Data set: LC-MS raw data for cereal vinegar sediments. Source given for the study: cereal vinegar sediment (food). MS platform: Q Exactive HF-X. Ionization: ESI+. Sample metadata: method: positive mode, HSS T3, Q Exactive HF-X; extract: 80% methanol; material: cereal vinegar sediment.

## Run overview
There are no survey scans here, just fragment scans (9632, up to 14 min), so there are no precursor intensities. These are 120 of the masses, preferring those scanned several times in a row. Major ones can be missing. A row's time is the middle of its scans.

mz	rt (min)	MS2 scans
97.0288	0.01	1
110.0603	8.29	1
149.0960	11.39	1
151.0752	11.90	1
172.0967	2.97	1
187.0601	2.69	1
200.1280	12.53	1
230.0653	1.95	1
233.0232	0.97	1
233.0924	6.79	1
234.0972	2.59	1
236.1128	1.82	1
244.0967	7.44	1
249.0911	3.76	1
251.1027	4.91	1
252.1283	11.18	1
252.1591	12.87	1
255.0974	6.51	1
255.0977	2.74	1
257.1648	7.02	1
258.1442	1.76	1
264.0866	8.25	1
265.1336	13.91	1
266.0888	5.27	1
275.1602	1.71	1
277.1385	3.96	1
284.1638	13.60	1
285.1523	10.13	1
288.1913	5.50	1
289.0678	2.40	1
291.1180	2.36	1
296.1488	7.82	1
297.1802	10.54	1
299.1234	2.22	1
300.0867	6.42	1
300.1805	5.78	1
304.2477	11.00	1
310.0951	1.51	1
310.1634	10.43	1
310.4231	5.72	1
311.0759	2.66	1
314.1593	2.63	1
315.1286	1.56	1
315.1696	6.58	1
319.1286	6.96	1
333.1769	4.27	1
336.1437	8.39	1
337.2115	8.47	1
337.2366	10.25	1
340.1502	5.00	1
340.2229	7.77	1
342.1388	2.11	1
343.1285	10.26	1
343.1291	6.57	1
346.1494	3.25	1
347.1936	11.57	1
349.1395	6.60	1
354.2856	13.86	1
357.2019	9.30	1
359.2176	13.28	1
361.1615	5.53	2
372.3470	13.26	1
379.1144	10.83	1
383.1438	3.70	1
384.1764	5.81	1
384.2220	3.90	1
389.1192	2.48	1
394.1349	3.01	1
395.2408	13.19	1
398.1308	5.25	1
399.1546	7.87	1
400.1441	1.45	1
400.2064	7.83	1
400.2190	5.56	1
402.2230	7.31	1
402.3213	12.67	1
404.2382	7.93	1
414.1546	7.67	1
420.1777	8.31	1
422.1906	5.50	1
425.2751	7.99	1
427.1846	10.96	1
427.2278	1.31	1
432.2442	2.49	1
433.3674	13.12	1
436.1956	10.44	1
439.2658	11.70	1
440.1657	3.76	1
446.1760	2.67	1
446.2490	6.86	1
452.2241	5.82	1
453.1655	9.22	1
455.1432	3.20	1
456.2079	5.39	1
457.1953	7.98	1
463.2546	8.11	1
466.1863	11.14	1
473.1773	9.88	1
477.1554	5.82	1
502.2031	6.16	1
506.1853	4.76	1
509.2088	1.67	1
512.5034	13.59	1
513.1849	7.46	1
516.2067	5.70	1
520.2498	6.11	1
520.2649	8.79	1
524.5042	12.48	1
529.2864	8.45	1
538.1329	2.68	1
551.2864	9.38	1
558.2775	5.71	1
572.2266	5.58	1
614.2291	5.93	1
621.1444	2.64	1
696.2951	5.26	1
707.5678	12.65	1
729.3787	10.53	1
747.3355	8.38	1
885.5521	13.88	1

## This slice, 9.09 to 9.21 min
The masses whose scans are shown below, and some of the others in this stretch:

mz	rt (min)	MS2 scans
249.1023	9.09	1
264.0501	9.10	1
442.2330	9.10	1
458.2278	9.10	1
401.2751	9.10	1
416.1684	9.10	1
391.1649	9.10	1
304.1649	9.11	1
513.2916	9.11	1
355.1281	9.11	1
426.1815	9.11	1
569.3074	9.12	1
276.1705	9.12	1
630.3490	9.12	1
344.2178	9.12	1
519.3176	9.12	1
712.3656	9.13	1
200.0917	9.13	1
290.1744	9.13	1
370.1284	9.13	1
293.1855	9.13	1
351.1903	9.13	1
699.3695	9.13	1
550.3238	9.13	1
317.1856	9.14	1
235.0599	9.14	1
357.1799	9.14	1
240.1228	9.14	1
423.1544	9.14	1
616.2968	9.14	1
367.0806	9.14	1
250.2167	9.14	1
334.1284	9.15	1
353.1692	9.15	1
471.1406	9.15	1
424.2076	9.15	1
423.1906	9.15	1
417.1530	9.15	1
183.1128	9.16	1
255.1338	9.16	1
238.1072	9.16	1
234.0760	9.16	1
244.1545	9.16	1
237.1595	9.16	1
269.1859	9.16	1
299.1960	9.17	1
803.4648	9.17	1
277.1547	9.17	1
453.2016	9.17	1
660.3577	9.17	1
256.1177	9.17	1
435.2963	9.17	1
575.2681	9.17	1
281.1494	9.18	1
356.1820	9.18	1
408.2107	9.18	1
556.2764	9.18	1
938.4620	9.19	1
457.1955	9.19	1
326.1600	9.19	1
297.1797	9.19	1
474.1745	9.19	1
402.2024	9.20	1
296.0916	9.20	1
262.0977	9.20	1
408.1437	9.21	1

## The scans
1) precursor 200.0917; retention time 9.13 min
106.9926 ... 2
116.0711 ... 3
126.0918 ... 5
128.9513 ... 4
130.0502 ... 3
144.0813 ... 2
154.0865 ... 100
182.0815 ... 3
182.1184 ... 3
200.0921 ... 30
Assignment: Ion formula C9H14NO4+; adduct and structure open. Likely class: Carboxylic acids and derivatives.
Peaks: 126.0918 C7H12NO+ loss of C2H2O3 | 154.0865 C8H12NO2+ loss of CH2O2 | 200.0921 C9H14NO4+ (precursor)

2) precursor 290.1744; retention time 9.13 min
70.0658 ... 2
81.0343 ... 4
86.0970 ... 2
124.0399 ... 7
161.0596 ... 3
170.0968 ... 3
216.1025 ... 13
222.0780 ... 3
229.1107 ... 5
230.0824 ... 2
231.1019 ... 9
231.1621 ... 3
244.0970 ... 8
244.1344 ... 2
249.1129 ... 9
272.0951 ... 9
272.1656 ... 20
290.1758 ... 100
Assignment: Best ion formula, uncertain: C17H24NO3+.
Peaks: 70.0658 C4H8N+ | 81.0343 C5H5O+ | 86.0970 C5H12N+ | 124.0399 C6H6NO2+ | 161.0596 C10H9O2+ | 170.0968 C12H12N+ | 216.1025 C13H14NO2+ loss of C4H10O | 229.1107 C14H15NO2+• | 231.1019 C14H15O3+ loss of C3H9N | 231.1621 C15H21NO+• | 244.1344 C15H18NO2+ loss of C2H6O | 272.1656 C17H22NO2+ loss of H2O | 290.1758 C17H24NO3+ (precursor)

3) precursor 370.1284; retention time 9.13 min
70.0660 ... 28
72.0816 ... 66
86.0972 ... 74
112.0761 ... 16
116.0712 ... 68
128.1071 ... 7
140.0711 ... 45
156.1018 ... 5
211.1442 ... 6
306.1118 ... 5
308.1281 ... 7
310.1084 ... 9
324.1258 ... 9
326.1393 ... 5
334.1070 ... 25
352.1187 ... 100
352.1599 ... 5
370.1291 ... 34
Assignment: Formula C20H19NO6 ([M+H]+), rings plus double bonds: 12. No structure assigned.
Peaks: 70.0660 C4H8N+ | 72.0816 C4H10N+ | 86.0972 C5H12N+ | 112.0761 C6H10NO+ | 116.0712 C5H10NO2+ | 140.0711 C7H10NO2+ | 156.1018 C8H14NO2+ | 310.1084 C18H16NO4+ loss of C2H4O2 | 326.1393 C19H20NO4+ loss of CO2 | 352.1187 C20H18NO5+ loss of H2O | 370.1291 C20H20NO6+ (precursor)

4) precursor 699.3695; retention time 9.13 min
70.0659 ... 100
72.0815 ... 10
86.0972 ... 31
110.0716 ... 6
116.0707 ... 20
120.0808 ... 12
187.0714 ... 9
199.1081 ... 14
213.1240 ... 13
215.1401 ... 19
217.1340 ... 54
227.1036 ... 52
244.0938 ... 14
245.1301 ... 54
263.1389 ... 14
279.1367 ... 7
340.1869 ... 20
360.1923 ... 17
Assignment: Ion formula C35H51N6O9+; adduct and structure open. Likely class: Polypeptides.
Peaks: 70.0659 C4H8N+ | 72.0815 C4H10N+ | 86.0972 C5H12N+ | 110.0716 C5H8N3+ | 116.0707 C5H10NO2+ | 120.0808 C8H10N+ | 187.0714 C7H11N2O4+ | 199.1081 C9H15N2O3+ | 213.1240 C10H17N2O3+ | 215.1401 C10H19N2O3+ | 217.1340 C13H17N2O+ | 227.1036 C10H15N2O4+ | 244.0938 C9H14N3O5+ | 245.1301 C14H17N2O2+ | 263.1389 C12H17N5O2+• | 279.1367 C15H15N6+ | 340.1869 C14H24N6O4+•

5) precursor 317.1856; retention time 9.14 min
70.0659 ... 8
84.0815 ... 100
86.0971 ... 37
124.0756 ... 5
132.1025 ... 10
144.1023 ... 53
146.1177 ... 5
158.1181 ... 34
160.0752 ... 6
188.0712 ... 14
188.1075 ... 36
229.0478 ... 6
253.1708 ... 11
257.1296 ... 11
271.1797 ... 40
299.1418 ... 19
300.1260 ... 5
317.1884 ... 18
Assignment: C18H25N2O3+; most likely C18H24N2O3 as [M+H]+. No structure assigned.
Peaks: 70.0659 C4H8N+ | 84.0815 C5H10N+ | 86.0971 C5H12N+ | 124.0756 C7H10NO+ | 132.1025 C6H14NO2+ | 144.1023 C7H14NO2+ | 146.1177 C7H16NO2+ | 158.1181 C8H16NO2+ | 188.0712 C11H10NO2+ | 188.1075 C12H14NO+ | 253.1708 C17H21N2+ loss of CH2O2 + H2O | 257.1296 C15H17N2O2+ loss of C3H8O | 317.1884 C18H25N2O3+ (precursor)

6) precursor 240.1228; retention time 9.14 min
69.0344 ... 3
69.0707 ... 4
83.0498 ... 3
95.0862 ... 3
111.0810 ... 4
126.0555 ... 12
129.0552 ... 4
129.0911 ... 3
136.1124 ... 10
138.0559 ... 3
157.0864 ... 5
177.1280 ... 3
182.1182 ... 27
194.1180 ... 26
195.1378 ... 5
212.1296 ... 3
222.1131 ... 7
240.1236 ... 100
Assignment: Ion formula C12H18NO4+; adduct and structure open.
Peaks: 69.0344 C4H5O+ | 69.0707 C5H9+ | 83.0498 C5H7O+ | 95.0862 C7H11+ | 111.0810 C7H11O+ | 126.0555 C6H8NO2+ | 129.0552 C6H9O3+ | 129.0911 C7H13O2+ | 136.1124 C9H14N+ | 138.0559 C7H8NO2+ | 157.0864 C8H13O3+ loss of C4H5NO | 182.1182 C10H16NO2+ loss of C2H2O2 | 194.1180 C11H16NO2+ loss of CH2O2 | 212.1296 C11H18NO3+ loss of CO | 222.1131 C12H16NO3+ loss of H2O | 240.1236 C12H18NO4+ (precursor)

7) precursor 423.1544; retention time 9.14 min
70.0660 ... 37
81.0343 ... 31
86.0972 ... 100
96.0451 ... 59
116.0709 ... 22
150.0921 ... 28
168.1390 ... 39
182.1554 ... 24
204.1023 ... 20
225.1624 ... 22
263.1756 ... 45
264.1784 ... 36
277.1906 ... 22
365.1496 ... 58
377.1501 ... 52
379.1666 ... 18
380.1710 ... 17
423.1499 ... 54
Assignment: Precursor loses CO2 to 379.1666, CH2O2 to 377.1501. Small ions: 168.1390 C10H18NO+, 150.0921 C9H12NO+, 116.0709 C5H10NO2+, 96.0451 C5H6NO+, 86.0972 C5H12N+, 81.0343 C5H5O+, 70.0660 C4H8N+.

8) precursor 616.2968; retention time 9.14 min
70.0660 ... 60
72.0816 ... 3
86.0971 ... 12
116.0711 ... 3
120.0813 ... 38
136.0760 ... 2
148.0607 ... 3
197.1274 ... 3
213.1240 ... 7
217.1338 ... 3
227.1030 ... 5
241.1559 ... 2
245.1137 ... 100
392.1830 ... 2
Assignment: Ion formula C30H42N5O9+; adduct and structure open. Likely class: Polypeptides.
Peaks: 70.0660 C4H8N+ | 86.0971 C5H12N+ | 120.0813 C8H10N+ | 213.1240 C10H17N2O3+ | 227.1030 C10H15N2O4+ | 245.1137 C10H17N2O5+

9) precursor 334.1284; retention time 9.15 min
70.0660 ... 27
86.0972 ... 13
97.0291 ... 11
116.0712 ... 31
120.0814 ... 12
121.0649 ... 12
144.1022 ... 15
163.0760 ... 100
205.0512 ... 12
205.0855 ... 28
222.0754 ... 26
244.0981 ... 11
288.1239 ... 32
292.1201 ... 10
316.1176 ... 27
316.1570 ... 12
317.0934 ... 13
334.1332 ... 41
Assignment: C17H20NO6+; most likely C17H19NO6 as [M+H]+. No structure assigned.
Peaks: 70.0660 C4H8N+ | 86.0972 C5H12N+ | 97.0291 C5H5O2+ | 116.0712 C5H10NO2+ | 120.0814 C8H10N+ | 121.0649 C8H9O+ | 144.1022 C7H14NO2+ | 163.0760 C10H11O2+ | 205.0512 C11H9O4+ | 244.0981 C14H14NO3+ loss of C3H6O3 | 288.1239 C16H18NO4+ loss of CH2O2 | 292.1201 C15H18NO5+ loss of C2H2O | 334.1332 C17H20NO6+ (precursor)

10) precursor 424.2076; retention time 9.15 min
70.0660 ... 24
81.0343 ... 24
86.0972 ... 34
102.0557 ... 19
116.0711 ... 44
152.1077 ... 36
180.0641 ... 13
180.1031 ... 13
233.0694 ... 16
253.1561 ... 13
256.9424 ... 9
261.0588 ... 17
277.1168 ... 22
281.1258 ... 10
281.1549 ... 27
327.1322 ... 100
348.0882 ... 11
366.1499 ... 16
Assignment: Best ion formula, uncertain: C20H30N3O7+.
Peaks: 70.0660 C4H8N+ | 81.0343 C5H5O+ | 86.0972 C5H12N+ | 102.0557 C4H8NO2+ | 116.0711 C5H10NO2+ | 152.1077 C9H14NO+ | 180.1031 C10H14NO2+ | 233.0694 C12H11NO4+• | 253.1561 C13H21N2O3+ | 281.1549 C19H21O2+ | 327.1322 C15H21NO7+•

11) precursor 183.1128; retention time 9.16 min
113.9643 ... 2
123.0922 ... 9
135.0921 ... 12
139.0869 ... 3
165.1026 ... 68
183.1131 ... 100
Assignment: Ion formula C9H15N2O2+; adduct and structure open.
Peaks: 123.0922 C7H11N2+ loss of C2H4O2 | 135.0921 C8H11N2+ loss of CH4O2 | 139.0869 C7H11N2O+ loss of C2H4O | 165.1026 C9H13N2O+ loss of H2O | 183.1131 C9H15N2O2+ (precursor)

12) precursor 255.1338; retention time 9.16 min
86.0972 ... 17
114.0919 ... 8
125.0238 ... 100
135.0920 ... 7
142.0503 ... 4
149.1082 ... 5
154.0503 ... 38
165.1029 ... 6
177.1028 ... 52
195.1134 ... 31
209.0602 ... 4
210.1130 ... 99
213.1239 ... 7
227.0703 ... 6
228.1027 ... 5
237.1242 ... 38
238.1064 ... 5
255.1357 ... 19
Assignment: C12H19N2O4+; most likely C12H18N2O4 as [M+H]+. No structure assigned.
Peaks: 86.0972 C5H12N+ | 114.0919 C6H12NO+ | 125.0238 C6H5O3+ | 135.0920 C8H11N2+ | 142.0503 C6H8NO3+ | 149.1082 C9H13N2+ | 154.0503 C7H8NO3+ | 165.1029 C9H13N2O+ loss of C3H6O3 | 177.1028 C10H13N2O+ loss of C2H6O3 | 195.1134 C10H15N2O2+ loss of C2H4O2 | 210.1130 C11H16NO3+ loss of CH3NO | 213.1239 C10H17N2O3+ loss of C2H2O | 237.1242 C12H17N2O3+ loss of H2O | 255.1357 C12H19N2O4+ (precursor)

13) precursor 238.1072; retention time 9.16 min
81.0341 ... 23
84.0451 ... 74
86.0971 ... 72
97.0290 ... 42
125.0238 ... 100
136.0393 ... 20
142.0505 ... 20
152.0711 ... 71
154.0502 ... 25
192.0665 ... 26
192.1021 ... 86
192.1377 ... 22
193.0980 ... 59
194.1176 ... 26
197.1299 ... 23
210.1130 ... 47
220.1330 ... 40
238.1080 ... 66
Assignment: Ion formula C12H16NO4+; adduct and structure open.
Peaks: 81.0341 C5H5O+ | 84.0451 C4H6NO+ | 86.0971 C5H12N+ | 97.0290 C5H5O2+ | 125.0238 C6H5O3+ | 136.0393 C7H6NO2+ | 142.0505 C6H8NO3+ loss of C6H8O | 152.0711 C8H10NO2+ loss of C4H6O2 | 154.0502 C7H8NO3+ loss of C5H8O | 192.0665 C10H10NO3+ loss of C2H6O | 192.1021 C11H14NO2+ loss of CH2O2 | 194.1176 C11H16NO2+ loss of CO2 | 210.1130 C11H16NO3+ loss of CO | 238.1080 C12H16NO4+ (precursor)

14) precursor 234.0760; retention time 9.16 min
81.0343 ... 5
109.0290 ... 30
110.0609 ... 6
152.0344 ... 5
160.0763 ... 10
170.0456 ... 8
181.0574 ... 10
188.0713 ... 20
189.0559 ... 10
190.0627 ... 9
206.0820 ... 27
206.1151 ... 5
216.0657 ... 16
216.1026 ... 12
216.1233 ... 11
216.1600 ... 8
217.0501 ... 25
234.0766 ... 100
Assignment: Ion formula C12H12NO4+; adduct and structure open.
Peaks: 81.0343 C5H5O+ | 109.0290 C6H5O2+ | 110.0609 C6H8NO+ | 152.0344 C7H6NO3+ loss of C5H6O | 160.0763 C10H10NO+ loss of C2H2O3 | 170.0456 C7H8NO4+ loss of C5H4 | 188.0713 C11H10NO2+ loss of CH2O2 | 189.0559 C11H9O3+ loss of CH3NO | 190.0627 C11H10O3+• | 206.0820 C11H12NO3+ loss of CO | 216.0657 C12H10NO3+ loss of H2O | 217.0501 C12H9O4+ loss of NH3 | 234.0766 C12H12NO4+ (precursor)

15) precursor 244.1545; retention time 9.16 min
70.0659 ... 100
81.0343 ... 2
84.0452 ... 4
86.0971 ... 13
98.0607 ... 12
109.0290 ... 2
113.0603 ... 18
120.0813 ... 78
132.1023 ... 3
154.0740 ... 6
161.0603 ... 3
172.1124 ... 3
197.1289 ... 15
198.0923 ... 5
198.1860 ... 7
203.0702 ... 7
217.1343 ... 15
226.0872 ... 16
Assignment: Ion formula C12H22NO4+; adduct and structure open. Likely class: Carboxylic acids and derivatives.
Peaks: 70.0659 C4H8N+ | 86.0971 C5H12N+ | 98.0607 C5H8NO+ | 113.0603 C6H9O2+ | 120.0813 C8H10N+

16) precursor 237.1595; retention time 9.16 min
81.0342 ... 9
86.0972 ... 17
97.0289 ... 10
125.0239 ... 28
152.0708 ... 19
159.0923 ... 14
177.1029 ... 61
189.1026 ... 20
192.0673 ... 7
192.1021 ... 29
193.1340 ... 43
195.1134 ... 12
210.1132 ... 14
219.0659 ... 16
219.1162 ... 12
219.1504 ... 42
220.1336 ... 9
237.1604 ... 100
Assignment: Ion formula C13H21N2O2+; adduct and structure open.
Peaks: 81.0342 C5H5O+ | 86.0972 C5H12N+ | 97.0289 C5H5O2+ | 152.0708 C8H10NO2+ loss of C5H11N | 159.0923 C10H11N2+ | 177.1029 C10H13N2O+ loss of C3H8O | 189.1026 C11H13N2O+ | 192.1021 C11H14NO2+ loss of C2H7N | 193.1340 C11H17N2O+ loss of C2H4O | 195.1134 C10H15N2O2+ loss of C3H6 | 219.1504 C13H19N2O+ loss of H2O | 220.1336 C13H18NO2+ loss of NH3 | 237.1604 C13H21N2O2+ (precursor)

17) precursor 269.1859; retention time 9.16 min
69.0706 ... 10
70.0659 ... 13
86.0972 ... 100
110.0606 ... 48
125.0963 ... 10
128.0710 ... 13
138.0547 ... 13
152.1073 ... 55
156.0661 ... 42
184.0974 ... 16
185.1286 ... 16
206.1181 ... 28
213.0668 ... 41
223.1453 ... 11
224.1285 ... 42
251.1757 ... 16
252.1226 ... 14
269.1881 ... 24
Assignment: Ion C14H25N2O3+; neutral C14H24N2O3, RDBE 4; structure open.
Peaks: 69.0706 C5H9+ | 70.0659 C4H8N+ | 86.0972 C5H12N+ | 110.0606 C6H8NO+ | 125.0963 C8H13O+ | 128.0710 C6H10NO2+ | 138.0547 C7H8NO2+ | 152.1073 C9H14NO+ | 156.0661 C7H10NO3+ | 184.0974 C9H14NO3+ loss of C5H11N | 185.1286 C9H17N2O2+ loss of C5H8O | 206.1181 C12H16NO2+ | 223.1453 C12H19N2O2+ loss of C2H6O | 224.1285 C12H18NO3+ loss of C2H7N | 251.1757 C14H23N2O2+ loss of H2O | 269.1881 C14H25N2O3+ (precursor)

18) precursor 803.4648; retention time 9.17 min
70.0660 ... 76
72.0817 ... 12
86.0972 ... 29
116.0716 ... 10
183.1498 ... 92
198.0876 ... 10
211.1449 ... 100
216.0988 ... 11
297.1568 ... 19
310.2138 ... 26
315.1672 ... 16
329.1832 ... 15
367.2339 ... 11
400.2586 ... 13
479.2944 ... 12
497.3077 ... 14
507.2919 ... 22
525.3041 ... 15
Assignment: Best ion formula, uncertain: C39H63N8O10+.
Peaks: 70.0660 C4H8N+ | 72.0817 C4H10N+ | 86.0972 C5H12N+ | 116.0716 C5H10NO2+ | 183.1498 C10H19N2O+ | 198.0876 C8H12N3O3+ | 211.1449 C11H19N2O2+ | 216.0988 C8H14N3O4+ | 297.1568 C13H21N4O4+ | 310.2138 C16H28N3O3+ | 367.2339 C17H35O8+ | 479.2944 C18H39N8O7+ | 525.3041 C24H41N6O7+

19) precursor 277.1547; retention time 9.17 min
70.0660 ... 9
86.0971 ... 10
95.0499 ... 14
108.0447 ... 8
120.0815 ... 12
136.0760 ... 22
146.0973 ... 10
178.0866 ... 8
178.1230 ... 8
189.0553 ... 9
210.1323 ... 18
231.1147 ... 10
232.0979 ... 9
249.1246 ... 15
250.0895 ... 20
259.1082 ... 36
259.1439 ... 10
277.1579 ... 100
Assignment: Precursor loses C2H4 to 249.1246, C2H7N to 232.0979, C2H6O to 231.1147. Small ions: 146.0973 C10H12N+, 136.0760 C8H10NO+, 120.0815 C8H10N+, 108.0447 C6H6NO+, 95.0499 C6H7O+, 86.0971 C5H12N+, 70.0660 C4H8N+.

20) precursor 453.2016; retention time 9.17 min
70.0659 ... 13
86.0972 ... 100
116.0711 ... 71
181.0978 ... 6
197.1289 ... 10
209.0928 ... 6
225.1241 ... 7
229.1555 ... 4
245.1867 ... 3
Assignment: Best ion formula, uncertain: C25H29N2O6+. Another ion of the same compound would help confirm this.
Peaks: 70.0659 C4H8N+ | 86.0972 C5H12N+ | 116.0711 C5H10NO2+ | 181.0978 C9H13N2O2+ | 197.1289 C10H17N2O2+ | 209.0928 C10H13N2O3+ | 225.1241 C11H17N2O3+

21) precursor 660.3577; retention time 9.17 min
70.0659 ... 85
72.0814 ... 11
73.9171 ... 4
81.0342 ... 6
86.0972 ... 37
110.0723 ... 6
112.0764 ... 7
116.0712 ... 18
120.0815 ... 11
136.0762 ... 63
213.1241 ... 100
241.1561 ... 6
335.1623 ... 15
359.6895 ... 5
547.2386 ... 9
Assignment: Small ions: 136.0762 C8H10NO+, 120.0815 C8H10N+, 116.0712 C5H10NO2+, 112.0764 C6H10NO+, 110.0723 C5H8N3+, 86.0972 C5H12N+, 81.0342 C5H5O+, 72.0814 C4H10N+, 70.0659 C4H8N+. Tentative formulas, best first: C31H51N5NaO9+ 0.08.

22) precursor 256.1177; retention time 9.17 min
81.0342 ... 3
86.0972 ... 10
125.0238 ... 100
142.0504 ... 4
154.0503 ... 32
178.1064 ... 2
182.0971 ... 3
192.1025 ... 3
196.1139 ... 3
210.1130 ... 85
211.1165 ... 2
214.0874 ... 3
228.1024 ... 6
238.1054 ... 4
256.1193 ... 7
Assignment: C12H18NO5+; most likely C12H17NO5 as [M+H]+. No structure assigned. Likely class: Carboxylic acids and derivatives.
Peaks: 86.0972 C5H12N+ | 125.0238 C6H5O3+ | 142.0504 C6H8NO3+ | 154.0503 C7H8NO3+ | 210.1130 C11H16NO3+ loss of CH2O2 | 256.1193 C12H18NO5+ (precursor)

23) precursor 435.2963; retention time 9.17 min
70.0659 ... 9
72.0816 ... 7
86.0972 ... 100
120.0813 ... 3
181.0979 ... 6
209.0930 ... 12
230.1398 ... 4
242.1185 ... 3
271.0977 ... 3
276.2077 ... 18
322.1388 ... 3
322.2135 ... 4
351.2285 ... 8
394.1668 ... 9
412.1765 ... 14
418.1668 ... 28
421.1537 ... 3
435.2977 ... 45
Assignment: Small ions: 86.0972 C5H12N+, 72.0816 C4H10N+, 70.0659 C4H8N+. Tentative formulas, best first: C23H39N4O4+ 0.34.

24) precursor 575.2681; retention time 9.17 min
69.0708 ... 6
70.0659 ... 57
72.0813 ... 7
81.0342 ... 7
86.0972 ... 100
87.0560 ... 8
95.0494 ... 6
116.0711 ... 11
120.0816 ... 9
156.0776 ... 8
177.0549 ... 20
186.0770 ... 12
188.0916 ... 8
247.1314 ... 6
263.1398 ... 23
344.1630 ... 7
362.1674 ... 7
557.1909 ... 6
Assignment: Best ion formula, uncertain: C26H40N4NaO9+. Another ion of the same compound would help confirm this.
Peaks: 69.0708 C5H9+ | 70.0659 C4H8N+ | 72.0813 C4H10N+ | 81.0342 C5H5O+ | 86.0972 C5H12N+ | 87.0560 C3H7N2O+ | 95.0494 C6H7O+ | 116.0711 C5H10NO2+ | 120.0816 C8H10N+ | 156.0776 C6H10N3O2+ | 177.0549 C10H9O3+ | 186.0770 C8H12NO4+ | 247.1314 C13H20NaO3+ | 263.1398 C14H19N2O3+

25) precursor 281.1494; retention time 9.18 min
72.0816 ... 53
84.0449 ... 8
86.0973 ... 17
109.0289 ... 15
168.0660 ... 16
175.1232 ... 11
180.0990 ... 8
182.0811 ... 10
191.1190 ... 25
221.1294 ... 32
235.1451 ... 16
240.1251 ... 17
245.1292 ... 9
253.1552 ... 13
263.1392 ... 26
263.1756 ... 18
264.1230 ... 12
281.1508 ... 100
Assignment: Ion formula C14H21N2O4+; adduct and structure open.
Peaks: 72.0816 C4H10N+ | 84.0449 C4H6NO+ | 86.0973 C5H12N+ | 109.0289 C6H5O2+ | 168.0660 C8H10NO3+ | 175.1232 C11H15N2+ | 182.0811 C9H12NO3+ loss of C5H9NO | 191.1190 C11H15N2O+ loss of C3H6O3 | 221.1294 C12H17N2O2+ loss of C2H4O2 | 235.1451 C13H19N2O2+ loss of CH2O2 | 240.1251 C12H18NO4+ loss of C2H3N | 245.1292 C14H17N2O2+ loss of 2 H2O | 253.1552 C13H21N2O3+ loss of CO | 281.1508 C14H21N2O4+ (precursor)

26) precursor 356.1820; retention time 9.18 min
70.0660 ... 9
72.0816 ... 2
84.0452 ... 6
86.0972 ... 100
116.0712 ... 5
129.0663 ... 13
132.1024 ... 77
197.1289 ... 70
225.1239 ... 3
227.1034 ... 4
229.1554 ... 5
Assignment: Small ions: 132.1024 C6H14NO2+, 129.0663 C5H9N2O2+, 86.0972 C5H12N+, 84.0452 C4H6NO+, 70.0660 C4H8N+. Tentative formulas, best first: C16H26N3O6+ 0.11.

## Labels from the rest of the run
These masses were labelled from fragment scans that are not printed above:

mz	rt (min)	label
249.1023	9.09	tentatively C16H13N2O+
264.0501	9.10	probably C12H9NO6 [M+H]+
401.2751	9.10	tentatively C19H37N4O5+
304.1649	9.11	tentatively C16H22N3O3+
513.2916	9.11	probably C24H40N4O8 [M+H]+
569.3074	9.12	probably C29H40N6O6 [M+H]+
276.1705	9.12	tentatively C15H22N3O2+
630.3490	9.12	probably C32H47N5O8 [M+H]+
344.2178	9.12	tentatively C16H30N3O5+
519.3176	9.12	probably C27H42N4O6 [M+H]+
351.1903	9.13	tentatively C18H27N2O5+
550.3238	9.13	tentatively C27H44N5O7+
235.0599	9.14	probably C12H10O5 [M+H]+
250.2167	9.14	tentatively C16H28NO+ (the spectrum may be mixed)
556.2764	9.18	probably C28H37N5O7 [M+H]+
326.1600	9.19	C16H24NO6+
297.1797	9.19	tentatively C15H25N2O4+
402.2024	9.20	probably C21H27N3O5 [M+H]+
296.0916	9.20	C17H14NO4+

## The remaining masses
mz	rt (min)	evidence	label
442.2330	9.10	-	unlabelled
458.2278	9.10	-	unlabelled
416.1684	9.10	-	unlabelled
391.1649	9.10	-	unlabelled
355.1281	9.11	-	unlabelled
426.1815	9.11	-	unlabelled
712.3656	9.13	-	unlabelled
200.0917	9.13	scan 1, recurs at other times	C9H14NO4+ (perhaps background, or a peak's tail)
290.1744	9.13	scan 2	tentatively C17H24NO3+
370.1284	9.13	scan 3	probably C20H19NO6 [M+H]+
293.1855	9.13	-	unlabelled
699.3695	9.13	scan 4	C35H51N6O9+
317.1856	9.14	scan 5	probably C18H24N2O3 [M+H]+
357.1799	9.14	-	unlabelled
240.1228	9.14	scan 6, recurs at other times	C12H18NO4+ (perhaps background, or a peak's tail)
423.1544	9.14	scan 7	unlabelled
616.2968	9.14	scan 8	C30H42N5O9+
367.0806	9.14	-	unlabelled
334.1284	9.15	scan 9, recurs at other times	probably C17H19NO6 [M+H]+ (perhaps background, or a peak's tail)
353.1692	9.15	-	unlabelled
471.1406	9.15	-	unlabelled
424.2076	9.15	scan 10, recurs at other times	tentatively C20H30N3O7+ (perhaps background, or a peak's tail)
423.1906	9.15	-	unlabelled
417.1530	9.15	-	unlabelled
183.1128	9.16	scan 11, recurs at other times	C9H15N2O2+ (perhaps background, or a peak's tail)
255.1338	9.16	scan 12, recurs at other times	probably C12H18N2O4 [M+H]+ (perhaps background, or a peak's tail)
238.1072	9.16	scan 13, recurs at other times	C12H16NO4+ (perhaps background, or a peak's tail)
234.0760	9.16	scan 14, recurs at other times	C12H12NO4+ (perhaps background, or a peak's tail)
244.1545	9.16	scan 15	C12H22NO4+
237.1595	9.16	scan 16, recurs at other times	C13H21N2O2+ (perhaps background, or a peak's tail)
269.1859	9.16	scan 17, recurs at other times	C14H25N2O3+ (perhaps background, or a peak's tail)
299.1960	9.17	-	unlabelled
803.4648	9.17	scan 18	tentatively C39H63N8O10+
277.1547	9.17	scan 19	unlabelled
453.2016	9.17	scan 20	tentatively C25H29N2O6+
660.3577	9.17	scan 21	unlabelled
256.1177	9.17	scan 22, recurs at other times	probably C12H17NO5 [M+H]+ (perhaps background, or a peak's tail)
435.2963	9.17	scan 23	unlabelled
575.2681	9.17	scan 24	tentatively C26H40N4NaO9+
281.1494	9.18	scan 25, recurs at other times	C14H21N2O4+ (perhaps background, or a peak's tail)
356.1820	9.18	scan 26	unlabelled
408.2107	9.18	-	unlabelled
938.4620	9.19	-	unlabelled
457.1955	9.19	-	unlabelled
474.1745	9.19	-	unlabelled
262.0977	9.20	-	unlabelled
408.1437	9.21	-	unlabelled